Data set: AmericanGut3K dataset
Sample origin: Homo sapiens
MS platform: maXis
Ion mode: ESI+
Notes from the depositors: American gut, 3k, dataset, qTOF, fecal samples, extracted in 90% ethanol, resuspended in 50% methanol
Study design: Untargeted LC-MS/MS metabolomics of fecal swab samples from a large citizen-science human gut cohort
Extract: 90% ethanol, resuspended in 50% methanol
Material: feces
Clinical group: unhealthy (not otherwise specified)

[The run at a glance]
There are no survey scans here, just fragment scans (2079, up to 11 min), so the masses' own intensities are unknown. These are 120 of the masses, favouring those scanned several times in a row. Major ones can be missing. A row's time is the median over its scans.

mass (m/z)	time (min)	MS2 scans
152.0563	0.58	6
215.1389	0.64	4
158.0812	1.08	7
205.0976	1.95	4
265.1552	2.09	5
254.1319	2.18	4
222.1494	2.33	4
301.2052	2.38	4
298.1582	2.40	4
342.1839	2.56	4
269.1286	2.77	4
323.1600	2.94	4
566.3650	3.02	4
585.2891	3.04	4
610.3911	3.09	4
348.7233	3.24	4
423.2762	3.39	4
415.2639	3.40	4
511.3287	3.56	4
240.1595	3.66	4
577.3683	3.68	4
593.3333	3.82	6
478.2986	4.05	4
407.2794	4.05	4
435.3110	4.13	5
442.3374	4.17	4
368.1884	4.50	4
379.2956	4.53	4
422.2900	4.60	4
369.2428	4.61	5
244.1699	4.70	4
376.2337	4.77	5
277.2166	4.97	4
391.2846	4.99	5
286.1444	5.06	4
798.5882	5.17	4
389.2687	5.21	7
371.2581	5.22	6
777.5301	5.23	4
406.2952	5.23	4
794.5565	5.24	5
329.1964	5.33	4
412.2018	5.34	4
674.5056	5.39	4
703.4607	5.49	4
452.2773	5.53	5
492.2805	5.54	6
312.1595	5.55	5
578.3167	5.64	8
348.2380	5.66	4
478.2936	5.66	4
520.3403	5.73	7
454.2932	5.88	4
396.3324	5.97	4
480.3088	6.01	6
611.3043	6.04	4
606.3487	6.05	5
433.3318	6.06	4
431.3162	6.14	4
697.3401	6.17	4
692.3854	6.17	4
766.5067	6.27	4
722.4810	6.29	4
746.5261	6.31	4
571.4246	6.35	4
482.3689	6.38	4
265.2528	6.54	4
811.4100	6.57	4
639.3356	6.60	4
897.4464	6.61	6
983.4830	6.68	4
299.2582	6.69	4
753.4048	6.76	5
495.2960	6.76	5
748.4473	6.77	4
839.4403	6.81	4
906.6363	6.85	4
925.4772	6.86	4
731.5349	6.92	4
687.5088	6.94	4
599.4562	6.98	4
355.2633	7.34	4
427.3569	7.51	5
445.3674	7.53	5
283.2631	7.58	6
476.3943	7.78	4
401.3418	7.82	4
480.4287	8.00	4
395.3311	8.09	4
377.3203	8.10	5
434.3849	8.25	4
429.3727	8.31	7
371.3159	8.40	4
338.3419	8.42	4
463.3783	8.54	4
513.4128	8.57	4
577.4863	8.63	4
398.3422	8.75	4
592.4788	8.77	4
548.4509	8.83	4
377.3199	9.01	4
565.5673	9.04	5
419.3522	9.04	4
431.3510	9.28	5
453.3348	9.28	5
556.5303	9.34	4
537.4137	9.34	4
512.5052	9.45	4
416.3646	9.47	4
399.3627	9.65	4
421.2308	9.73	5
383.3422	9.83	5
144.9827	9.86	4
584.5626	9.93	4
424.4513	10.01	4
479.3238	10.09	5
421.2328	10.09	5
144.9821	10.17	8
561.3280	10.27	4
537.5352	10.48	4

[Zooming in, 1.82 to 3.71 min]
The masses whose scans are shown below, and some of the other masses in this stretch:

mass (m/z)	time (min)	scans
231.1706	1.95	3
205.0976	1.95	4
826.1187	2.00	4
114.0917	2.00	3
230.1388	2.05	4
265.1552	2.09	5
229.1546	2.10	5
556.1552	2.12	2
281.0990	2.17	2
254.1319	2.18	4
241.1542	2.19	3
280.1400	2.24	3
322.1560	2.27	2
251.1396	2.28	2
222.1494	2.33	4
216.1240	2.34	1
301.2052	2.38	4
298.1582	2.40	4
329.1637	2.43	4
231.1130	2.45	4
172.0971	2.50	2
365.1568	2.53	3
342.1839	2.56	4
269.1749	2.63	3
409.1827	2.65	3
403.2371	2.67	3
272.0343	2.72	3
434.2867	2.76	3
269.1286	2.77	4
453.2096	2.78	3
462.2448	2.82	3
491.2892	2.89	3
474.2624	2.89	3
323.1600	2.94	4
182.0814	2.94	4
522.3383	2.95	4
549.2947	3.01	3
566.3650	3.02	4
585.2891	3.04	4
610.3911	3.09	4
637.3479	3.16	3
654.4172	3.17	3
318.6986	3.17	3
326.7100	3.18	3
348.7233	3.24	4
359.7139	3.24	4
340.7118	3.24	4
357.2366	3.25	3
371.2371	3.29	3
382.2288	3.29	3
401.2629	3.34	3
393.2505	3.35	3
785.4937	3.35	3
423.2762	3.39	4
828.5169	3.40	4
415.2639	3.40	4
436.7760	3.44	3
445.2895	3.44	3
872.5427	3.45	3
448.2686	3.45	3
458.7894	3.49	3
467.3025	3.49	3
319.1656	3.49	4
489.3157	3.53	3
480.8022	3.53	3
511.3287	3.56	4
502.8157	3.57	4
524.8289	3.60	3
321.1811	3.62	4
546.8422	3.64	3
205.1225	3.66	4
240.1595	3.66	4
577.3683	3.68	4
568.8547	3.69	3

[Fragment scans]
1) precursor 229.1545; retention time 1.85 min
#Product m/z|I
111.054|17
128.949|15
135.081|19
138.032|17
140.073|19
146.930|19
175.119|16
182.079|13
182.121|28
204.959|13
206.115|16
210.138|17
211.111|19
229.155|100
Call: The ion is C11H21N2O3+. A better scan would help confirm this.

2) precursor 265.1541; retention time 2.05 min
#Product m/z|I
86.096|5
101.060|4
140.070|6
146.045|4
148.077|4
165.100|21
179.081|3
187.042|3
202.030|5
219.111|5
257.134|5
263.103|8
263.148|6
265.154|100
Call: By mass alone: 101.060 C5H9O2+.

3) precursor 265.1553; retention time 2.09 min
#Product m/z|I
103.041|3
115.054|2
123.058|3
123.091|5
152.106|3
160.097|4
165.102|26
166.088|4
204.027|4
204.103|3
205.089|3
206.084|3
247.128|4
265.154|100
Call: Ion formula probably C14H21N2O3+. A better scan would help confirm this.

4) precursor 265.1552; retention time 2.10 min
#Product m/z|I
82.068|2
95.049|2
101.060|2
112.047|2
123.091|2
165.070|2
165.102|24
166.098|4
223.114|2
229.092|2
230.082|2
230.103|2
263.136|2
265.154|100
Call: C14H21N2O3+; most likely C14H20N2O3 as [M+H]+. No structure assigned. A better scan would help confirm this. Estimated probability 0.82.
Candidates for C14H20N2O3 [M+H]+, with the chance of each:
  Phenylalanylvaline, CC(C)C(NC(=O)C(N)Cc1ccccc1)C(=O)O: 0.29
  something else: 0.71
Annotated peaks:
  m/z 265.154 C14H21N2O3+ precursor
  m/z 165.102 C9H13N2O+ loss of C5H8O2
  m/z 165.070 C13H9+
  m/z 123.091 C7H11N2+ loss of C7H10O3
  m/z 101.060 C5H9O2+ loss of C9H12N2O
  m/z 95.049 C6H7O+ loss of C8H14N2O2

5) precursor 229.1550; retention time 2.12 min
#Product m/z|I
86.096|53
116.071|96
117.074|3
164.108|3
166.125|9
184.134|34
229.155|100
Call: C11H21N2O3+; most likely C11H20N2O3 as [M+H]+. No structure assigned. Estimated probability 0.91. Likely class: Carboxylic acids and derivatives.
Candidates for C11H20N2O3 [M+H]+, with the chance of each:
  H-Ile-Pro-OH, CCC(C)C(N)C(=O)N1CCCC1C(=O)O: 0.07
  Leucylproline, CC(C)CC(N)C(=O)N1CCCC1C(=O)O: 0.06
  something else: 0.87
Annotated peaks:
  m/z 229.155 C11H21N2O3+ precursor
  m/z 184.134 C10H18NO2+ loss of CH3NO
  m/z 116.071 C5H10NO2+ loss of C6H11NO
  m/z 86.096 C5H12N+ loss of C6H9NO3

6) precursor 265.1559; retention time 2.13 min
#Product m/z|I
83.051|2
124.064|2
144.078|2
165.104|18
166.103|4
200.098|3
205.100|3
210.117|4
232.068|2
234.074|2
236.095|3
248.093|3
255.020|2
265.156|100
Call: Ion formula probably C14H21N2O3+. A better scan would help confirm this.

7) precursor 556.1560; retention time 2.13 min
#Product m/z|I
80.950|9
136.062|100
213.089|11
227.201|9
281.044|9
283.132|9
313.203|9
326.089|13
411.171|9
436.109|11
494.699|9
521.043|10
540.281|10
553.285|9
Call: [M+H]+ of C20H26N7O10P; best candidate, uncertain: Cc1cn(C2CC(OP(=O)(O)OCC3OC(n4cnc5c(N)ncnc54)CC3O)C(CO)O2)c(=O)[nH]c1=O. Estimated probability 0.68.
Candidates for C20H26N7O10P [M+H]+, with the chance of each:
  Cc1cn(C2CC(OP(=O)(O)OCC3OC(n4cnc5c(N)ncnc54)CC3O)C(CO)O2)c(=O)[nH]c1=O: 0.68
  something else: 0.32
Annotated peaks:
  m/z 326.089 C15H12N5O4+
  m/z 313.203 C18H25N4O+
  m/z 281.044 C10H10N4O4P+
  m/z 136.062 C5H6N5+

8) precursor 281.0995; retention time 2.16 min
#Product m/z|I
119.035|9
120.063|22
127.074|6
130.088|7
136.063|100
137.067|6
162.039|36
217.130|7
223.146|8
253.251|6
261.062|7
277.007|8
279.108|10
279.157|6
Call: C10H13N6O4+; most likely C10H12N6O4 as [M+H]+. No structure assigned. Estimated probability 0.87.
Candidates for C10H12N6O4 [M+H]+, with the chance of each:
  3-hydroxy-2-(7H-purin-6-ylcarbamoylamino)butanoic acid, CC(O)C(NC(=O)Nc1ncnc2nc[nH]c12)C(=O)O: 0.31
  5-(6-aminopurin-9-yl)-3,4-dihydroxyoxolane-2-carboxamide, NC(=O)C1OC(n2cnc3c(N)ncnc32)C(O)C1O: 0.08
  CC(O)C(NC(=O)Nc1ncnc2[nH]ncc12)C(=O)O: 0.04
  something else: 0.57
Annotated peaks:
  m/z 136.063 C5H6N5+ loss of C5H7NO4
  m/z 119.035 C5H3N4+ loss of C5H10N2O4

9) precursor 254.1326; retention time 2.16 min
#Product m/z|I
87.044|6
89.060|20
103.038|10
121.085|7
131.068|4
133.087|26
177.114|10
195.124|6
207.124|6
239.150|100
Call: No confident match or formula.

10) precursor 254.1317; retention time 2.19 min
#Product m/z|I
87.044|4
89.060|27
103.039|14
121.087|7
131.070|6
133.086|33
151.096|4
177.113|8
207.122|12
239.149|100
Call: Unassigned.

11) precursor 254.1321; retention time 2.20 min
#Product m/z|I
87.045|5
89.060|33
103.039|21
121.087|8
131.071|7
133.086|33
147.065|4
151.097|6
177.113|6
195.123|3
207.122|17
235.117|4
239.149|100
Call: Unknown.

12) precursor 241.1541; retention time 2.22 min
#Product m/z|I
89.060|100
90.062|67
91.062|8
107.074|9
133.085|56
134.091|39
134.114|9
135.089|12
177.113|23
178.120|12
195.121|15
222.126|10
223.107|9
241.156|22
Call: By mass alone: 89.060 C4H9O2+. Often a marker: 89.060 (polyethylene glycol unit); isomers are possible.

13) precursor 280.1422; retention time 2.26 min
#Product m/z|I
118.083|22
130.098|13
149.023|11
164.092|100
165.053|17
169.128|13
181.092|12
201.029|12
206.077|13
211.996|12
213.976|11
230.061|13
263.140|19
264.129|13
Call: By mass alone: 130.098 C5H12N3O+.

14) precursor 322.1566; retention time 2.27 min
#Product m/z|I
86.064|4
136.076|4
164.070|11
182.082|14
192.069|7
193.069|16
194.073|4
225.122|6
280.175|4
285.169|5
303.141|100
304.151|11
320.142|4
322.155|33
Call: Ion formula probably C19H20N3O2+. A better scan would help confirm this.

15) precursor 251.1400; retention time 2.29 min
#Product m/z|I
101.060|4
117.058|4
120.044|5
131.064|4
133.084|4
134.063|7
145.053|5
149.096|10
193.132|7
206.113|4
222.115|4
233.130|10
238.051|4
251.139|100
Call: Ion formula probably C13H19N2O3+. A better scan would help confirm this.

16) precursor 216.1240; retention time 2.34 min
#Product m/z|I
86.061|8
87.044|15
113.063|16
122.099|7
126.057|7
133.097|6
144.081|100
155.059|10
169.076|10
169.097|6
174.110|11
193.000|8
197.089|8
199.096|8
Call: Ion formula probably C10H18NO4+. A better scan would help confirm this. Estimated probability 0.63.
Annotated peaks:
  m/z 199.096 C10H15O4+ loss of NH3
  m/z 144.081 C10H10N+
  m/z 87.044 C4H7O2+ loss of C6H11NO2
  m/z 86.061 C4H8NO+ loss of C6H10O3

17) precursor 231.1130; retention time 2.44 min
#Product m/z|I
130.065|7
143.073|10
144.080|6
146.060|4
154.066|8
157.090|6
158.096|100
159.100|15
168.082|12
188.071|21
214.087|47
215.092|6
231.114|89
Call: [M+H]+, C13H14N2O2, CC1NC(C(=O)O)Cc2c1[nH]c1ccccc21, Tetrahydroharman-3-carboxylic acid [level 2] Stereochemistry is not determined. Belongs to Alkaloids and derivatives > Harmala alkaloids.
Annotated peaks:
  m/z 231.114 C13H15N2O2+ precursor
  m/z 214.087 C13H12NO2+ loss of NH3
  m/z 188.071 C11H10NO2+ loss of C2H5N
  m/z 168.082 C12H10N+ loss of CH5NO2
  m/z 158.096 C11H12N+ loss of C2H3NO2
  m/z 154.066 C11H8N+ loss of C2H7NO2
  m/z 146.060 C9H8NO+ loss of C4H7NO
  m/z 144.080 C10H10N+ loss of C3H5NO2
  m/z 143.073 C10H9N+•
  m/z 130.065 C9H8N+ indolylmethyl (quinolinium)

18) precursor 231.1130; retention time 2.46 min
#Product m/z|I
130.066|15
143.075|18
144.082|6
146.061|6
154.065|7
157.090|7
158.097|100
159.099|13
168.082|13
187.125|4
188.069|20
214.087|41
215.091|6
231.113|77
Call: Neutral formula C13H14N2O2 ([M+H]+); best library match Tetrahydroharman-3-carboxylic acid, SMILES CC1NC(C(=O)O)Cc2c1[nH]c1ccccc21. A positional isomer or stereoisomer could give the same spectrum.
Annotated peaks:
  m/z 231.113 C13H15N2O2+ precursor
  m/z 214.087 C13H12NO2+ loss of NH3
  m/z 168.082 C12H10N+ loss of CH5NO2
  m/z 158.097 C11H12N+ loss of C2H3NO2
  m/z 154.065 C11H8N+ loss of C2H7NO2
  m/z 130.066 C9H8N+ indolylmethyl (quinolinium)

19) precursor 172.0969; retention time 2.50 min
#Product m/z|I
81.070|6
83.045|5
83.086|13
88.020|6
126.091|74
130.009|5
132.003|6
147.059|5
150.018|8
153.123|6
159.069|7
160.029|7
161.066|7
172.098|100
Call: C8H14NO3+; most likely C8H13NO3 as [M+H]+. No structure assigned. Estimated probability 0.96. Likely class: Carboxylic acids and derivatives.
Candidates for C8H13NO3 [M+H]+, with the chance of each:
  diethadione, CCC1(CC)COC(=O)NC1=O: 0.28
  Levetiracetam acid, CCC(C(=O)O)N1CCCC1=O: 0.08
  something else: 0.64
Annotated peaks:
  m/z 172.098 C8H14NO3+ precursor
  m/z 126.091 C7H12NO+ loss of CH2O2
  m/z 83.086 C6H11+ loss of C2H3NO3
  m/z 81.070 C6H9+ loss of C2H5NO3

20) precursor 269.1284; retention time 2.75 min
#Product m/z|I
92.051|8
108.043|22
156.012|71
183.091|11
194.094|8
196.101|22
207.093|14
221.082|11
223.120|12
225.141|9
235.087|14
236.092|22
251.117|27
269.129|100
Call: Ion formula probably C16H17N2O2+.

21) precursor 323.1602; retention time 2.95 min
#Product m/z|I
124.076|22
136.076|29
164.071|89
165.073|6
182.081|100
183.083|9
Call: Ion formula probably C16H23N2O5+. Estimated probability 0.51.
Annotated peaks:
  m/z 182.081 C9H12NO3+ loss of C7H11NO2
  m/z 164.071 C9H10NO2+ loss of C7H13NO3
  m/z 136.076 C8H10NO+ loss of C8H13NO4
  m/z 124.076 C7H10NO+ loss of C9H13NO4

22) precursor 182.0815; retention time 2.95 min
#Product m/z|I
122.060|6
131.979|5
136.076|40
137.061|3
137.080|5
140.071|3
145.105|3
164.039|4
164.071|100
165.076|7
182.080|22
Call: C9H12NO3+; most likely C9H11NO3 as [M+H]+. No structure assigned. Estimated probability 0.98.
Annotated peaks:
  m/z 182.080 C9H12NO3+ precursor
  m/z 164.071 C9H10NO2+ loss of H2O
  m/z 136.076 C8H10NO+ loss of CH2O2
  m/z 122.060 C7H8NO+ loss of C2H4O2

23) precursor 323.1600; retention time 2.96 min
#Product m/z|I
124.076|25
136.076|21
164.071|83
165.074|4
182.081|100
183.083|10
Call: Ion formula probably C16H23N2O5+. Estimated probability 0.51.
Annotated peaks:
  m/z 182.081 C9H12NO3+ loss of C7H11NO2
  m/z 164.071 C9H10NO2+ loss of C7H13NO3
  m/z 136.076 C8H10NO+ loss of C8H13NO4
  m/z 124.076 C7H10NO+ loss of C9H13NO4

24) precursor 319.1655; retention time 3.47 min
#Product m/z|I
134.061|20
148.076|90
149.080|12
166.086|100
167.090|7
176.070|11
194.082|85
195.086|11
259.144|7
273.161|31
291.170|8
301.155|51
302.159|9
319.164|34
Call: C17H23N2O4+; most likely C17H22N2O4 as [M+H]+. No structure assigned. Estimated probability 0.96.
Annotated peaks:
  m/z 319.164 C17H23N2O4+ precursor
  m/z 301.155 C17H21N2O3+ loss of H2O
  m/z 291.170 C16H23N2O3+ loss of CO
  m/z 273.161 C16H21N2O2+ loss of CH2O2
  m/z 259.144 C15H19N2O2+ loss of C2H4O2
  m/z 194.082 C10H12NO3+ loss of C7H11NO
  m/z 166.086 C9H12NO2+ loss of C8H11NO2
  m/z 148.076 C9H10NO+ loss of C8H13NO3

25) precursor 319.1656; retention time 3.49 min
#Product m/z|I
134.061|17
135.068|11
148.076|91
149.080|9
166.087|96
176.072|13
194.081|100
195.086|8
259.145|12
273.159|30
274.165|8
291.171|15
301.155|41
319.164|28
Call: C17H23N2O4+; most likely C17H22N2O4 as [M+H]+. No structure assigned. Estimated probability 0.96.
Annotated peaks:
  m/z 319.164 C17H23N2O4+ precursor
  m/z 301.155 C17H21N2O3+ loss of H2O
  m/z 291.171 C16H23N2O3+ loss of CO
  m/z 259.145 C15H19N2O2+ loss of C2H4O2
  m/z 194.081 C10H12NO3+ loss of C7H11NO
  m/z 176.072 C10H10NO2+ loss of C7H13NO2
  m/z 166.087 C9H12NO2+ loss of C8H11NO2
  m/z 148.076 C9H10NO+ loss of C8H13NO3
  m/z 135.068 C8H9NO+•
  m/z 134.061 C8H8NO+ loss of C9H15NO3

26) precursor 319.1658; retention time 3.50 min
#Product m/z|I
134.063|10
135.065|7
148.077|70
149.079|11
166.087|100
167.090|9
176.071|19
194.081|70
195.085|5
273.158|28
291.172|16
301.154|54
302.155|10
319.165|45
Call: C17H23N2O4+; most likely C17H22N2O4 as [M+H]+. No structure assigned. Estimated probability 0.96.
Annotated peaks:
  m/z 319.165 C17H23N2O4+ precursor
  m/z 301.154 C17H21N2O3+ loss of H2O
  m/z 291.172 C16H23N2O3+ loss of CO
  m/z 194.081 C10H12NO3+ loss of C7H11NO
  m/z 176.071 C10H10NO2+ loss of C7H13NO2
  m/z 166.087 C9H12NO2+ loss of C8H11NO2
  m/z 148.077 C9H10NO+ loss of C8H13NO3
  m/z 135.065 C5H11O4+ loss of C12H12N2

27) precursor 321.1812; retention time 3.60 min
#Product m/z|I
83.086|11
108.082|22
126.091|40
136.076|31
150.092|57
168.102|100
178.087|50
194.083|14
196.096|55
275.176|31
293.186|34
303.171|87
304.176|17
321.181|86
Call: The ion is C17H25N2O4+. Estimated probability 1.00.
Annotated peaks:
  m/z 321.181 C17H25N2O4+ precursor
  m/z 303.171 C17H23N2O3+ loss of H2O
  m/z 293.186 C16H25N2O3+ loss of CO
  m/z 275.176 C16H23N2O2+ loss of CH2O2
  m/z 196.096 C10H14NO3+ loss of C7H11NO
  m/z 178.087 C10H12NO2+ loss of C7H13NO2
  m/z 168.102 C9H14NO2+ loss of C8H11NO2
  m/z 150.092 C9H12NO+ loss of C8H13NO3
  m/z 136.076 C8H10NO+ loss of C9H15NO3
  m/z 126.091 C7H12NO+ loss of C10H13NO3
  m/z 108.082 C7H10N+
  m/z 83.086 C6H11+

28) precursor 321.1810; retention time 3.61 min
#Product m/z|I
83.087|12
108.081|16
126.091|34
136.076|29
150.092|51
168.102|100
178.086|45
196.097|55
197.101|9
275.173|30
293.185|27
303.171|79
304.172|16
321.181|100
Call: The ion is C17H25N2O4+. Estimated probability 1.00.
Annotated peaks:
  m/z 321.181 C17H25N2O4+ precursor
  m/z 303.171 C17H23N2O3+ loss of H2O
  m/z 196.097 C10H14NO3+ loss of C7H11NO
  m/z 178.086 C10H12NO2+ loss of C7H13NO2
  m/z 168.102 C9H14NO2+ loss of C8H11NO2
  m/z 150.092 C9H12NO+ loss of C8H13NO3
  m/z 136.076 C8H10NO+ loss of C9H15NO3
  m/z 126.091 C7H12NO+ loss of C10H13NO3
  m/z 108.081 C7H10N+

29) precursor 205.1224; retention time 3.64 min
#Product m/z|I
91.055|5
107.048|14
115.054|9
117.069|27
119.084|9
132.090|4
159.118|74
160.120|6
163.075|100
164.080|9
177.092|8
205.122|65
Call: [M+H-H2O]+ of C13H18O3: 2-Hydroxyibuprofen, CC(C(=O)O)c1ccc(CC(C)(C)O)cc1. Estimated probability 0.92.
Candidates for C13H18O3 [M+H-H2O]+, with the chance of each:
  2-Hydroxyibuprofen, CC(C(=O)O)c1ccc(CC(C)(C)O)cc1: 0.92
  1-Hydroxyibuprofen, CC(C(=O)O)c1ccc(C(O)C(C)C)cc1: 0.03
  something else: 0.05
Annotated peaks:
  m/z 205.122 C13H17O2+ precursor
  m/z 177.092 C11H13O2+ loss of C2H4
  m/z 163.075 C10H11O2+ loss of C3H6
  m/z 159.118 C12H15+ loss of CH2O2
  m/z 117.069 C9H9+ loss of C4H8O2
  m/z 115.054 C9H7+ loss of C4H10O2
  m/z 91.055 C7H7+ benzyl/tropylium

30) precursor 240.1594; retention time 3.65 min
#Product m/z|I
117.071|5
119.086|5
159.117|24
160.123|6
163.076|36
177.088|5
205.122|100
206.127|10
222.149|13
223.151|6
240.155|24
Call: Appears at about the same time as scan 29, and the two masses fit one molecule, C13H18O3, as [M+H-H2O]+ there and [M+NH4]+ here. [M+NH4]+ of C13H18O3, probably 2-Hydroxyibuprofen, CC(C(=O)O)c1ccc(CC(C)(C)O)cc1. Estimated probability 0.80.
Candidates for C13H18O3 [M+NH4]+, with the chance of each:
  2-Hydroxyibuprofen, CC(C(=O)O)c1ccc(CC(C)(C)O)cc1: 0.80
  something else: 0.20
Annotated peaks:
  m/z 222.149 C13H20NO2+ loss of H2O
  m/z 205.122 C13H17O2+ loss of H2O + NH3
  m/z 163.076 C10H11O2+ (*Cc1ccc(C(C)C(=O)O)cc1)
  m/z 159.117 C12H15+
  m/z 119.086 C9H11+ loss of C4H11NO3
  m/z 117.071 C9H9+

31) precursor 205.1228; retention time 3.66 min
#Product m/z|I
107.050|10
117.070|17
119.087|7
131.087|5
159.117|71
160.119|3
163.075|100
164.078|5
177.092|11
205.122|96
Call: [M+H-H2O]+ of C13H18O3: 2-Hydroxyibuprofen, CC(C(=O)O)c1ccc(CC(C)(C)O)cc1. Estimated probability 0.93. Likely class: Phenylpropanoic acids.
Candidates for C13H18O3 [M+H-H2O]+, with the chance of each:
  2-Hydroxyibuprofen, CC(C(=O)O)c1ccc(CC(C)(C)O)cc1: 0.93
  1-Hydroxyibuprofen, CC(C(=O)O)c1ccc(C(O)C(C)C)cc1: 0.03
  something else: 0.04
Annotated peaks:
  m/z 205.122 C13H17O2+ precursor
  m/z 177.092 C11H13O2+ loss of C2H4
  m/z 163.075 C10H11O2+ loss of C3H6
  m/z 159.117 C12H15+ loss of CH2O2
  m/z 119.087 C9H11+ loss of C4H6O2
  m/z 117.070 C9H9+ loss of C4H8O2
  m/z 107.050 C7H7O+ loss of C6H10O

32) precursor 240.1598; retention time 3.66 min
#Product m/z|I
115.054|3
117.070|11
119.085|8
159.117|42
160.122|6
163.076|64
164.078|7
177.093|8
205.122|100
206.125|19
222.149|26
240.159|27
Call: Appears at about the same time as scan 29, and together they fit one molecule, C13H18O3, as [M+H-H2O]+ there and [M+NH4]+ here. So this ion is probably C13H22NO3+.
Annotated peaks:
  m/z 240.159 C13H22NO3+ precursor
  m/z 222.149 C13H20NO2+ loss of H2O
  m/z 205.122 C13H17O2+ loss of H2O + NH3
  m/z 163.076 C10H11O2+
  m/z 159.117 C12H15+
  m/z 119.085 C9H11+ loss of C4H11NO3
  m/z 117.070 C9H9+

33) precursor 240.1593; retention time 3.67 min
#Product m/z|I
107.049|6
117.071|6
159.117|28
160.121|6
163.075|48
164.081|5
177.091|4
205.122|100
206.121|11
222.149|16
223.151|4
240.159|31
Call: Comes out with scan 29, and the two masses fit one molecule, C13H18O3, as [M+H-H2O]+ there and [M+NH4]+ here. The ion is then C13H22NO3+.
Annotated peaks:
  m/z 240.159 C13H22NO3+ precursor
  m/z 222.149 C13H20NO2+ loss of H2O
  m/z 205.122 C13H17O2+ loss of H2O + NH3
  m/z 177.091 C11H13O2+
  m/z 163.075 C10H11O2+
  m/z 159.117 C12H15+
  m/z 117.071 C9H9+
  m/z 107.049 C7H7O+ loss of C6H15NO2

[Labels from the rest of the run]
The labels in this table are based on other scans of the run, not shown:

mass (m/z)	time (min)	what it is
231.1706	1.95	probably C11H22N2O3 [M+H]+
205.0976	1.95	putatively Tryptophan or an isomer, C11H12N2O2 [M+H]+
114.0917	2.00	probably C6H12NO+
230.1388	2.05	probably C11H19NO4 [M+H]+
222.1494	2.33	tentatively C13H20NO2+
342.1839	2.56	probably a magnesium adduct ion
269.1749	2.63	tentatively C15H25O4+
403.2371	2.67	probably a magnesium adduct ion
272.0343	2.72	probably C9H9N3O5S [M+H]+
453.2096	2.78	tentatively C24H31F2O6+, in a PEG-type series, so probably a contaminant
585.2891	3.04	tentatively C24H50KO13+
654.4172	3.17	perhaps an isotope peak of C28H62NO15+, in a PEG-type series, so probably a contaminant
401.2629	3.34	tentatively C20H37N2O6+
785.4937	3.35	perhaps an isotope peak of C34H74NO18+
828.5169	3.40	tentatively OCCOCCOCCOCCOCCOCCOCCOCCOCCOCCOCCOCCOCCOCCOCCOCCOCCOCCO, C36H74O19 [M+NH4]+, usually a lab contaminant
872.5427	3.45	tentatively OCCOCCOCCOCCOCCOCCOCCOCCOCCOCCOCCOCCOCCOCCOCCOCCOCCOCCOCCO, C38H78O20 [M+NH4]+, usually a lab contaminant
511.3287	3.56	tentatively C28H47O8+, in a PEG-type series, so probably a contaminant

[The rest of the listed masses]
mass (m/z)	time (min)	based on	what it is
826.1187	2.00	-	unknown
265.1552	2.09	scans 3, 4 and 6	probably C14H20N2O3 [M+H]+
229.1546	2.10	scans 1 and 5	probably C11H20N2O3 [M+H]+
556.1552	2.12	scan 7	tentatively Cc1cn(C2CC(OP(=O)(O)OCC3OC(n4cnc5c(N)ncnc54)CC3O)C(CO)O2)c(=O)[nH]c1=O, C20H26N7O10P [M+H]+
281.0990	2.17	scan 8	probably C10H12N6O4 [M+H]+
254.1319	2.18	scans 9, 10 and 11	unknown
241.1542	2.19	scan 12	unknown
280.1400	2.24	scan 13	unknown
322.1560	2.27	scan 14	tentatively C19H20N3O2+
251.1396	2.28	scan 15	tentatively C13H19N2O3+
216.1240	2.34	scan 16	tentatively C10H18NO4+
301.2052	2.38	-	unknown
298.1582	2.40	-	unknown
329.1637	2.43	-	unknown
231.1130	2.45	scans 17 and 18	putatively Tetrahydroharman-3-carboxylic acid, C13H14N2O2 [M+H]+
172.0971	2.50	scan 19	probably C8H13NO3 [M+H]+
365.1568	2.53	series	probably an ethoxylated polymer, one of a series 44.026 Da apart in neutral mass
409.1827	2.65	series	probably an ethoxylated polymer, one of a series 44.026 Da apart in neutral mass
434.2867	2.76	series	probably an ethoxylated polymer, one of a series 44.026 Da apart in neutral mass
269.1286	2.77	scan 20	tentatively C16H17N2O2+
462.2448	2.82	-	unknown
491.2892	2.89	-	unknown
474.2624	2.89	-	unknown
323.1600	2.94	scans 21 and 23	tentatively C16H23N2O5+
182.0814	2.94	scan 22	probably C9H11NO3 [M+H]+
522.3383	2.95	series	probably an ethoxylated polymer, one of a series 44.026 Da apart in neutral mass
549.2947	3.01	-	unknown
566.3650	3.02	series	probably an ethoxylated polymer, one of a series 44.026 Da apart in neutral mass
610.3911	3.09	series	probably an ethoxylated polymer, one of a series 44.026 Da apart in neutral mass
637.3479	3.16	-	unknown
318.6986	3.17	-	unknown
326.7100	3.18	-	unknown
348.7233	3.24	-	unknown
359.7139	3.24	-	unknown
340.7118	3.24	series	probably an ethoxylated polymer, one of a series 44.026 Da apart in neutral mass
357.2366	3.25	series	probably an ethoxylated polymer, one of a series 44.026 Da apart in neutral mass
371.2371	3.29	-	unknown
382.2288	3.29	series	probably an ethoxylated polymer, one of a series 44.026 Da apart in neutral mass
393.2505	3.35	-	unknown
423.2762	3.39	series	probably an ethoxylated polymer, one of a series 44.026 Da apart in neutral mass
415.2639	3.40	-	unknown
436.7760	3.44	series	probably an ethoxylated polymer, one of a series 44.026 Da apart in neutral mass
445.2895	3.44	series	probably an ethoxylated polymer, one of a series 44.026 Da apart in neutral mass
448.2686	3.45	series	probably an ethoxylated polymer, one of a series 44.026 Da apart in neutral mass
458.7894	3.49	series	probably an ethoxylated polymer, one of a series 44.026 Da apart in neutral mass
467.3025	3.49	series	probably an ethoxylated polymer, one of a series 44.026 Da apart in neutral mass
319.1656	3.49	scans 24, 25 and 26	probably C17H22N2O4 [M+H]+
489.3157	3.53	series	probably an ethoxylated polymer, one of a series 44.026 Da apart in neutral mass
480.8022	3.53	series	probably an ethoxylated polymer, one of a series 44.026 Da apart in neutral mass
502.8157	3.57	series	probably an ethoxylated polymer, one of a series 44.026 Da apart in neutral mass
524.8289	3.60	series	probably an ethoxylated polymer, one of a series 44.026 Da apart in neutral mass
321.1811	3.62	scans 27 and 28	C17H25N2O4+
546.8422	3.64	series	probably an ethoxylated polymer, one of a series 44.026 Da apart in neutral mass
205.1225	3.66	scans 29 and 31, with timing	probably [M+H-H2O]+ of the molecule that gives 240.1595 (likely 2-Hydroxyibuprofen)
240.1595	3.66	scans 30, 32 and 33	likely 2-Hydroxyibuprofen, C13H18O3 [M+NH4]+
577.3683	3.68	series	probably an ethoxylated polymer, one of a series 44.026 Da apart in neutral mass
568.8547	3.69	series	probably an ethoxylated polymer, one of a series 44.026 Da apart in neutral mass

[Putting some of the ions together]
- At 3.66 min, 2 masses probably come from one molecule, likely 2-Hydroxyibuprofen (C13H18O3): 240.1595 [M+NH4]+ and 205.1225 [M+H-H2O]+.